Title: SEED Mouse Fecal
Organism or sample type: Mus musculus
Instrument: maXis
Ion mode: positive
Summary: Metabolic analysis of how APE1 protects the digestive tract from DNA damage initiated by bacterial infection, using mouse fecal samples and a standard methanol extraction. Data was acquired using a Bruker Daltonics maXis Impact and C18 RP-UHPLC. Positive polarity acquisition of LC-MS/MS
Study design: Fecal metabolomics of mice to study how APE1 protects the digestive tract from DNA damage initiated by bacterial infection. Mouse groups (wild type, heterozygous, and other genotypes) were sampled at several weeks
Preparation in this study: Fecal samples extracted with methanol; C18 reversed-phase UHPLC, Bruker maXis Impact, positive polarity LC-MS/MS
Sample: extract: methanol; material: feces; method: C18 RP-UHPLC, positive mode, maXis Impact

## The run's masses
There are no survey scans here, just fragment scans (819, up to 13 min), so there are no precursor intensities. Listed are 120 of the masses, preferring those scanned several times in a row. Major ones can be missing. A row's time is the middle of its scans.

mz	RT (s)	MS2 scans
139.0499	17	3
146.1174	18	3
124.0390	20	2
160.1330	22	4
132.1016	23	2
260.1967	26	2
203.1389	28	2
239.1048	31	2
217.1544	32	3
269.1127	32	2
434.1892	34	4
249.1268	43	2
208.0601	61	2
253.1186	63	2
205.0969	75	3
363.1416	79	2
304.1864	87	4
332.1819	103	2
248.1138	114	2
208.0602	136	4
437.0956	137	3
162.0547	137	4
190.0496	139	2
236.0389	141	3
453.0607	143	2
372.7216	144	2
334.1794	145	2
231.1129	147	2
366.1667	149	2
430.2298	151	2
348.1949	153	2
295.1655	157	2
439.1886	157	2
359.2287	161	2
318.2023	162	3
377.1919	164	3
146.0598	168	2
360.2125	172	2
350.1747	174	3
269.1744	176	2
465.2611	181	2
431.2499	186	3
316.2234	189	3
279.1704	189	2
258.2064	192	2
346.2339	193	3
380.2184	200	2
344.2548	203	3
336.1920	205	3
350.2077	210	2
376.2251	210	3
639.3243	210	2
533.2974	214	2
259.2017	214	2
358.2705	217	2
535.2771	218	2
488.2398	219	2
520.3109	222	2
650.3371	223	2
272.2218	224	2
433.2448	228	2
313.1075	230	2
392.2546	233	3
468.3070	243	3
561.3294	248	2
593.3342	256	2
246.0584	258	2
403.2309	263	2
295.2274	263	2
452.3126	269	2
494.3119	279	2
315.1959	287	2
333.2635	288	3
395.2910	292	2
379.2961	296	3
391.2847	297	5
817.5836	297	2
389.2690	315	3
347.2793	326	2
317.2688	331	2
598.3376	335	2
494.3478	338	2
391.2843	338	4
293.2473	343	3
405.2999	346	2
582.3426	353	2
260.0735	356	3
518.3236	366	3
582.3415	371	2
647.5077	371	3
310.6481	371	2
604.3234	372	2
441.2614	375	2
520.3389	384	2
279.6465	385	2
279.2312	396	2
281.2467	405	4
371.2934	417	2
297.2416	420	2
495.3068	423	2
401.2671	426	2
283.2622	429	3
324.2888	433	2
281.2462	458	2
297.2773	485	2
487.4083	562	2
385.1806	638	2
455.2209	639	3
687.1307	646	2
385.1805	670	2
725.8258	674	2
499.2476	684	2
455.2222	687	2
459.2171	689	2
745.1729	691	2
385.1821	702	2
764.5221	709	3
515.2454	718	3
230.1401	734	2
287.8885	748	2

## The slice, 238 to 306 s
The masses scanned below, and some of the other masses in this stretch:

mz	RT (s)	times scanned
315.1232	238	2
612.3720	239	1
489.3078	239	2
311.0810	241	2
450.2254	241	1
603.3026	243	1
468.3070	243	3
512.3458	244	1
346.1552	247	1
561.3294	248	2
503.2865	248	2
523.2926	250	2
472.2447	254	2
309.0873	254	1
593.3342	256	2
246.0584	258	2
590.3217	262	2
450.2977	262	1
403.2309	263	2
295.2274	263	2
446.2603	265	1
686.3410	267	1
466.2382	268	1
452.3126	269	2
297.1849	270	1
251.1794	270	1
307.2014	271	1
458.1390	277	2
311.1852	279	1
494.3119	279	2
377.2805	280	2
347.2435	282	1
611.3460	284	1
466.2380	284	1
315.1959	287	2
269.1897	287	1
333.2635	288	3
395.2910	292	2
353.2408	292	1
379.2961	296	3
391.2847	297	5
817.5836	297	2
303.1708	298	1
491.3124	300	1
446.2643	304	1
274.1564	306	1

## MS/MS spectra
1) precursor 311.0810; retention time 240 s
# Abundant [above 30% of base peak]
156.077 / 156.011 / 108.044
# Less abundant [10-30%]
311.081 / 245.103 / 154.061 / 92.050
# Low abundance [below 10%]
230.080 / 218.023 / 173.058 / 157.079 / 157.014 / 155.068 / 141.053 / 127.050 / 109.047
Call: [M+H]+ of C12H14N4O4S, probably Sulfadimethoxine, COc1cc(NS(=O)(=O)c2ccc(N)cc2)nc(OC)n1. Confidence 0.79. Likely class: Benzene and substituted derivatives.
Annotated peaks:
  311.081 = precursor
  245.103 = C12H13N4O2+
  218.023 = C6H8N3O4S+
  156.077 = C6H10N3O2+
  156.011 = C6H6NO2S+
  154.061 = C6H8N3O2+
  108.044 = C6H6NO+
  92.050 = C6H6N+
Structure candidates for C12H14N4O4S [M+H]+, most likely first:
  Sulfadimethoxine, COc1cc(NS(=O)(=O)c2ccc(N)cc2)nc(OC)n1, p=0.79
  sulphamoprine, COc1cc(OC)nc(NS(=O)(=O)c2ccc(N)cc2)n1, p=0.09
  Sulfadoxine, COc1ncnc(NS(=O)(=O)c2ccc(N)cc2)c1OC, p=0.05
  other, p=0.07

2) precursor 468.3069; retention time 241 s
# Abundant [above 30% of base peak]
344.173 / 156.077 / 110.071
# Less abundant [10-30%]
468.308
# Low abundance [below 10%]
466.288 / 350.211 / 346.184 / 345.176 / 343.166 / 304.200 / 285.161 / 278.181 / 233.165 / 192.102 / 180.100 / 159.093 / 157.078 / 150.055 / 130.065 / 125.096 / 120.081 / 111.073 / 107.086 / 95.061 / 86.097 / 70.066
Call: Ion C24H42N3O6+, likely [M+H]+ of C24H41N3O6; structure open. This scan alone may not settle the call. Confidence 0.71.
Annotated peaks:
  468.308 = precursor
  156.077 = C6H10N3O2+
  150.055 = C8H8NO2+
  120.081 = C8H10N+
  110.071 = C5H8N3+

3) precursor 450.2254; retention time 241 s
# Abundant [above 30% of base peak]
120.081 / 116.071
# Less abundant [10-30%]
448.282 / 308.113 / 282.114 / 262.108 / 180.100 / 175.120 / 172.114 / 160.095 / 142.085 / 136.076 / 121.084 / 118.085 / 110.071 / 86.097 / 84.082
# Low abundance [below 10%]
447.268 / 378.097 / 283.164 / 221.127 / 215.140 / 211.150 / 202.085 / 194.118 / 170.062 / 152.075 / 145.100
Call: Ion formula probably C22H32N3O7+. This scan alone may not settle the call. Confidence 0.68.
Annotated peaks:
  308.113 = C15H18NO6+
  283.164 = C14H23N2O4+
  262.108 = C14H16NO4+
  221.127 = C12H17N2O2+
  215.140 = C10H19N2O3+
  202.085 = C12H12NO2+
  194.118 = C11H16NO2+
  180.100 = C10H14NO2+
  145.100 = C11H13+
  142.085 = C7H12NO2+
  136.076 = C8H10NO+
  120.081 = C8H10N+
  116.071 = C5H10NO2+
  110.071 = C5H8N3+
  86.097 = C5H12N+
  84.082 = C5H10N+

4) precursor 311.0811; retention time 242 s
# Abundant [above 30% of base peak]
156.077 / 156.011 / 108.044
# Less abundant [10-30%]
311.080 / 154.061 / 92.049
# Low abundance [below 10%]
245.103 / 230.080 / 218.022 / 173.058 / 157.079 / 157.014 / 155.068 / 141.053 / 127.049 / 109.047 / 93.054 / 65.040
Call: [M+H]+ of C12H14N4O4S, probably Sulfadimethoxine, COc1cc(NS(=O)(=O)c2ccc(N)cc2)nc(OC)n1. Confidence 0.79. Likely class: Benzene and substituted derivatives.
Annotated peaks:
  311.080 = precursor
  245.103 = C12H13N4O2+
  218.022 = C6H8N3O4S+
  156.077 = C6H10N3O2+
  156.011 = C6H6NO2S+
  154.061 = C6H8N3O2+
  127.049 = C5H7N2O2+
  108.044 = C6H6NO+
  92.049 = C6H6N+
Structure candidates for C12H14N4O4S [M+H]+, most likely first:
  Sulfadimethoxine, COc1cc(NS(=O)(=O)c2ccc(N)cc2)nc(OC)n1, p=0.79
  sulphamoprine, COc1cc(OC)nc(NS(=O)(=O)c2ccc(N)cc2)n1, p=0.09
  Sulfadoxine, COc1ncnc(NS(=O)(=O)c2ccc(N)cc2)c1OC, p=0.05
  other, p=0.07

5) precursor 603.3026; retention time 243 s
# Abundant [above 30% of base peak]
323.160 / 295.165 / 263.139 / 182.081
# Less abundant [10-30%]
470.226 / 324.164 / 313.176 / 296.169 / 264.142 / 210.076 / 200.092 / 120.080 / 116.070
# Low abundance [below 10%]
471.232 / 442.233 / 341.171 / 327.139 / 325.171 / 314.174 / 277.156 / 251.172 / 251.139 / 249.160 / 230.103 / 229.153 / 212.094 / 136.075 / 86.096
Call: Ion C30H43N4O9+, likely [M+H]+ of C30H42N4O9; structure open. Confidence 0.89. Likely class: Carboxylic acids and derivatives.
Annotated peaks:
  470.226 = C25H32N3O6+
  442.233 = C24H32N3O5+
  341.171 = C16H25N2O6+
  323.160 = C16H23N2O5+
  314.174 = C19H24NO3+
  313.176 = C15H25N2O5+
  295.165 = C15H23N2O4+
  263.139 = C14H19N2O3+
  251.139 = C13H19N2O3+
  249.160 = C14H21N2O2+
  230.103 = C10H16NO5+
  229.153 = C11H21N2O3+
  210.076 = C10H12NO4+
  200.092 = C9H14NO4+
  182.081 = C9H12NO3+
  136.075 = C8H10NO+
  120.080 = C8H10N+
  116.070 = C5H10NO2+
  86.096 = C5H12N+

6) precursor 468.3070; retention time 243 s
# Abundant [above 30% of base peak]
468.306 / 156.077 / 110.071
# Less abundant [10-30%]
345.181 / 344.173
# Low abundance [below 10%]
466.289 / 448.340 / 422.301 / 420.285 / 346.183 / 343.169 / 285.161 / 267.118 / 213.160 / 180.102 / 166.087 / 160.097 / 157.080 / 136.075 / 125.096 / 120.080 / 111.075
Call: Ion C24H42N3O6+, likely [M+H]+ of C24H41N3O6; structure open. This scan alone may not settle the call. Confidence 0.71.
Annotated peaks:
  468.306 = precursor
  422.301 = C23H40N3O4+
  180.102 = C10H14NO2+
  166.087 = C9H12NO2+
  160.097 = C7H14NO3+
  156.077 = C6H10N3O2+
  120.080 = C8H10N+
  110.071 = C5H8N3+

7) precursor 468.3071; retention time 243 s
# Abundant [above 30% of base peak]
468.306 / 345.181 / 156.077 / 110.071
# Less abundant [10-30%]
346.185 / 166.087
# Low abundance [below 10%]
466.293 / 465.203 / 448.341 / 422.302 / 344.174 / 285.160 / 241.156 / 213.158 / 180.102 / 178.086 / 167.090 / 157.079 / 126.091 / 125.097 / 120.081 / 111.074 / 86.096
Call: Ion C24H42N3O6+, likely [M+H]+ of C24H41N3O6; structure open. This scan alone may not settle the call. Confidence 0.71.
Annotated peaks:
  468.306 = precursor
  422.302 = C23H40N3O4+
  180.102 = C10H14NO2+
  166.087 = C9H12NO2+
  156.077 = C6H10N3O2+
  110.071 = C5H8N3+

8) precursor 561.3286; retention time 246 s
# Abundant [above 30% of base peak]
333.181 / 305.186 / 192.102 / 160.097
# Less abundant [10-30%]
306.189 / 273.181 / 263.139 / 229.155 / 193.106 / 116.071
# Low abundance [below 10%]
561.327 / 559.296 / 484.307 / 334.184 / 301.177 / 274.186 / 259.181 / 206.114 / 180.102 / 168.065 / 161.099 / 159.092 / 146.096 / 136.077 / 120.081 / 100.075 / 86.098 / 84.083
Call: Ion C29H45N4O7+, likely [M+H]+ of C29H44N4O7; structure open. Confidence 0.89.
Annotated peaks:
  561.327 = precursor
  333.181 = C18H25N2O4+
  305.186 = C17H25N2O3+
  301.177 = C14H25N2O5+
  273.181 = C13H25N2O4+
  263.139 = C14H19N2O3+
  229.155 = C11H21N2O3+
  192.102 = C11H14NO2+
  180.102 = C10H14NO2+
  160.097 = C7H14NO3+
  146.096 = C10H12N+
  120.081 = C8H10N+
  116.071 = C5H10NO2+
  100.075 = C5H10NO+

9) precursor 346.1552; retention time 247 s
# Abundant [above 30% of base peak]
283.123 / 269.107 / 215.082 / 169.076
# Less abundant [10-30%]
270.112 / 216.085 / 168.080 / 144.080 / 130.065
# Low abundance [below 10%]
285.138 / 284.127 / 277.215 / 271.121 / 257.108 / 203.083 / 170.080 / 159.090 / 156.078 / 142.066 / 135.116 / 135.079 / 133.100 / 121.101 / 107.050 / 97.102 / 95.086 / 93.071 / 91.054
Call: Tentatively O=C(O)C1Cc2c([nH]c3ccccc23)C(Cc2c[nH]c3ccccc23)N1 (C21H19N3O2, [M+H]+). Confidence 0.59.
Annotated peaks:
  285.138 = C20H17N2+
  283.123 = C20H15N2+
  271.121 = C19H15N2+
  269.107 = C19H13N2+
  257.108 = C18H13N2+
  215.082 = C12H11N2O2+
  169.076 = C11H9N2+
  168.080 = C12H10N+
  144.080 = C10H10N+
  142.066 = C10H8N+
  133.100 = C10H13+
  130.065 = C9H8N+
  121.101 = C9H13+
  107.050 = C7H7O+
  95.086 = C7H11+
  91.054 = C7H7+
Structure candidates for C21H19N3O2 [M+H]+, most likely first:
  O=C(O)C1Cc2c([nH]c3ccccc23)C(Cc2c[nH]c3ccccc23)N1, p=0.59
  O=C(O)C1Cc2c([nH]c3ccccc23)C(Cc2cc3ccccc3[nH]2)N1, p=0.04
  other, p=0.37

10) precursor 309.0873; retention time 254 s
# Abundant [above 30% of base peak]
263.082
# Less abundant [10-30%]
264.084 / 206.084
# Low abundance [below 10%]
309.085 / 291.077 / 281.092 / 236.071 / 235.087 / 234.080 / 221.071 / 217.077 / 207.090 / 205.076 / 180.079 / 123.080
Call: [M+H]+ of C17H12N2O4, probably Flazin, O=C(O)c1cc2c([nH]c3ccccc32)c(-c2ccc(CO)o2)n1. Confidence 0.81. Likely class: Harmala alkaloids.
Annotated peaks:
  309.085 = precursor
  281.092 = C16H13N2O3+
  263.082 = C16H11N2O2+
  235.087 = C15H11N2O+
  206.084 = C14H10N2+•
Structure candidates for C17H12N2O4 [M+H]+, most likely first:
  Flazin, O=C(O)c1cc2c([nH]c3ccccc32)c(-c2ccc(CO)o2)n1, p=0.81
  other, p=0.19

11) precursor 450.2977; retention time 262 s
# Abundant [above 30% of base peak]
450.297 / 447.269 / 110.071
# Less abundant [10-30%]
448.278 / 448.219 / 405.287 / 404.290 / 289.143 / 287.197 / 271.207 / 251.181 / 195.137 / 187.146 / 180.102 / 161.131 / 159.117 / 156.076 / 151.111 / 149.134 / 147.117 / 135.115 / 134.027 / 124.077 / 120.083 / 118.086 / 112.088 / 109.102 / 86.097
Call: Ion formula probably C24H40N3O5+. This scan alone may not settle the call.

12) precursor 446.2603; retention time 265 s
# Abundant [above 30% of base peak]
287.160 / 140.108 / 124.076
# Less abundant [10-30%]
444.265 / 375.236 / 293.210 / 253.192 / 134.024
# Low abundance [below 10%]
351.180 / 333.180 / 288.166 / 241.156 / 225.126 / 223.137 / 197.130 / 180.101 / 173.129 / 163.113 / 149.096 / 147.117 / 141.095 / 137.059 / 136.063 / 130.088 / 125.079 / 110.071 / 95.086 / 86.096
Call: Low-mass fragments fit 149.096 C10H13O+, 147.117 C11H15+, 140.108 C8H14NO+, 124.076 C7H10NO+, 95.086 C7H11+, 86.096 C5H12N+. Formula: undetermined. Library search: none.

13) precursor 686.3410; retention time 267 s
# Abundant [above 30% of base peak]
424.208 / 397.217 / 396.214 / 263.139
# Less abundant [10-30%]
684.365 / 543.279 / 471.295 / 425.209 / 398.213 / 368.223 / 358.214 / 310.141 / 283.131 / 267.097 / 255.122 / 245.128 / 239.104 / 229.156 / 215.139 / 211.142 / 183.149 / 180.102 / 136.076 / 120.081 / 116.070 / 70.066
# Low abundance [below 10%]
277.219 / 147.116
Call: Low-mass fragments fit 147.116 C11H15+, 136.076 C8H10NO+, 120.081 C8H10N+, 116.070 C5H10NO2+, 70.066 C4H8N+. Formula: undetermined. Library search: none.

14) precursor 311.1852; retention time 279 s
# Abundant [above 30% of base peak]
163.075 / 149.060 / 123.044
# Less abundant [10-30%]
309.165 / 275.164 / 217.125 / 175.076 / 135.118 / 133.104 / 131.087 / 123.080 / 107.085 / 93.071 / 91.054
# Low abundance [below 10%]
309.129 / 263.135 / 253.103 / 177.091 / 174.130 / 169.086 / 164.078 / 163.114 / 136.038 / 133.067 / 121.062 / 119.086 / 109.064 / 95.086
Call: Ion formula probably C17H27O5+. Confidence 0.88.
Annotated peaks:
  275.164 = C17H23O3+
  177.091 = C11H13O2+
  169.086 = C9H13O3+
  163.075 = C10H11O2+
  149.060 = C9H9O2+
  123.080 = C8H11O+
  123.044 = C7H7O2+
  119.086 = C9H11+
  109.064 = C7H9O+
  107.085 = C8H11+
  95.086 = C7H11+
  91.054 = C7H7+

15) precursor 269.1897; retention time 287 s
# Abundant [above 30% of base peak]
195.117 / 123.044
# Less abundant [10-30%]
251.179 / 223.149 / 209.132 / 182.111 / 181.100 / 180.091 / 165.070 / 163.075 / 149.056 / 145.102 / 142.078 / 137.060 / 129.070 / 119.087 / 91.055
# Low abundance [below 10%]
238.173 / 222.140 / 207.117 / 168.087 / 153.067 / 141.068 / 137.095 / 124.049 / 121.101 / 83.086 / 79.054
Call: Ion formula probably C19H25O+. Confidence 0.77.
Annotated peaks:
  251.179 = C19H23+
  223.149 = C17H19+
  209.132 = C16H17+
  207.117 = C16H15+
  195.117 = C15H15+
  181.100 = C14H13+
  145.102 = C11H13+
  142.078 = C11H10+•
  137.095 = C9H13O+
  129.070 = C10H9+
  121.101 = C9H13+
  91.055 = C7H7+
  83.086 = C6H11+
  79.054 = C6H7+

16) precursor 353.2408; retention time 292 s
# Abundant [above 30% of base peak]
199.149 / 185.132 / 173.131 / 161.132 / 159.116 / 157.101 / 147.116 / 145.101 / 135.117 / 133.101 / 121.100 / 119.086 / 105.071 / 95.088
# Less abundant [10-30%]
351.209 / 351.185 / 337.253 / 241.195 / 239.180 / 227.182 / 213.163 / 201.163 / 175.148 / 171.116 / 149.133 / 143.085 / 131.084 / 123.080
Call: Low-mass fragments fit 161.132 C12H17+, 147.116 C11H15+, 145.101 C11H13+, 143.085 C11H11+, 135.117 C10H15+, 133.101 C10H13+, 119.086 C9H11+, 105.071 C8H9+. Formula: undetermined. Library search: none.

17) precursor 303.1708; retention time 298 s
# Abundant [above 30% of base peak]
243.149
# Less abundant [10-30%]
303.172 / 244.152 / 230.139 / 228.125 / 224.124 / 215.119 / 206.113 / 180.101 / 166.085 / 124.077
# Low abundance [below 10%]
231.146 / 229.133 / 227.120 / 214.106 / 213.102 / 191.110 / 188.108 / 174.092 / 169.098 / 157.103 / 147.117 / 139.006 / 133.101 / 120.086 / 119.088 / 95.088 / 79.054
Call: Ion C17H23N2O3+, likely [M+H]+ of C17H22N2O3; structure open. This scan alone may not settle the call. Confidence 0.85.
Annotated peaks:
  303.172 = precursor
  243.149 = C15H19N2O+
  229.133 = C14H17N2O+
  228.125 = C14H16N2O+•
  213.102 = C13H13N2O+
  180.101 = C10H14NO2+
  174.092 = C11H12NO+
  166.085 = C9H12NO2+
  147.117 = C11H15+
  133.101 = C10H13+
  79.054 = C6H7+
Structure candidates for C17H22N2O3 [M+H]+, most likely first:
  CCC1=C(C)C(=O)NC1=Cc1[nH]c(C)c(CCC(=O)O)c1C, p=0.16
  CCC1=C(CC)C(=Cc2[nH]cc(CCC(=O)O)c2C)NC1=O, p=0.03
  CCC1=C(C)C(=O)NC1=Cc1cc(C)c(CCCC(=O)O)[nH]1, p=0.03
  other, p=0.78

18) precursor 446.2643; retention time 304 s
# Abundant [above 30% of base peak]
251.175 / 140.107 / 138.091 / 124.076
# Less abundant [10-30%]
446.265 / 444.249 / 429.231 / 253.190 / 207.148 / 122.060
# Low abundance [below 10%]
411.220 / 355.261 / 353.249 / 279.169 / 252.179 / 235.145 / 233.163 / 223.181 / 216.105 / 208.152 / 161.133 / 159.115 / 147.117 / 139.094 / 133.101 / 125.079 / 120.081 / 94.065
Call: Low-mass fragments fit 140.107 C8H14NO+, 122.060 C7H8NO+. Formula: undetermined. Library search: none.

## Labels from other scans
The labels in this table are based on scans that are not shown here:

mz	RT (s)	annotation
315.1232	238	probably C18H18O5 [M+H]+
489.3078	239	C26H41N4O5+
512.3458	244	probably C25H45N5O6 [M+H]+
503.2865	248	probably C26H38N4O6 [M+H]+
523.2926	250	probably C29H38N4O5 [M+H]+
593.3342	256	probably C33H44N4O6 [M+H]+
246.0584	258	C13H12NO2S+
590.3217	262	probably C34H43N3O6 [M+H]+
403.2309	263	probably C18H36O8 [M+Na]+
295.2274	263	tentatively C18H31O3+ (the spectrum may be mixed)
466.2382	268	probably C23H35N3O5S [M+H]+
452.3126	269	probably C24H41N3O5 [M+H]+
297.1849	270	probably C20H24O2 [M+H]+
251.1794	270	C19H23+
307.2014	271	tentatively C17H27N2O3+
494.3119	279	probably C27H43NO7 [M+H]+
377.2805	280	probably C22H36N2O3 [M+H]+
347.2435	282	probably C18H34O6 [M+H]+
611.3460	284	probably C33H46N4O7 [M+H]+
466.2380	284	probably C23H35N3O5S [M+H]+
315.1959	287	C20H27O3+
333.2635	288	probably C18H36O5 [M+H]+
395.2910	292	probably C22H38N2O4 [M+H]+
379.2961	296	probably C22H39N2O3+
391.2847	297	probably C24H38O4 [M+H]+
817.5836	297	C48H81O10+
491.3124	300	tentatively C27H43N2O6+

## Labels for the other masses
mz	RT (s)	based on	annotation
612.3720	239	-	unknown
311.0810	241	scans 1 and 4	likely Sulfadimethoxine, C12H14N4O4S [M+H]+, often an added standard
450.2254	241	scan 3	tentatively C22H32N3O7+
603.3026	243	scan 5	probably C30H42N4O9 [M+H]+
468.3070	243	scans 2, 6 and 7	probably C24H41N3O6 [M+H]+
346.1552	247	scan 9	tentatively O=C(O)C1Cc2c([nH]c3ccccc23)C(Cc2c[nH]c3ccccc23)N1, C21H19N3O2 [M+H]+
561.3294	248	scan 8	probably C29H44N4O7 [M+H]+
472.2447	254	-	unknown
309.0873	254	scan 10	likely Flazin, C17H12N2O4 [M+H]+
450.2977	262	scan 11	tentatively C24H40N3O5+
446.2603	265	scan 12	unknown
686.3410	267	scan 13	unknown
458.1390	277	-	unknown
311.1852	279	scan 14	tentatively C17H27O5+
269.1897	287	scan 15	tentatively C19H25O+
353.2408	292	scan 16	unknown
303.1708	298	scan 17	probably C17H22N2O3 [M+H]+
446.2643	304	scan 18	unknown
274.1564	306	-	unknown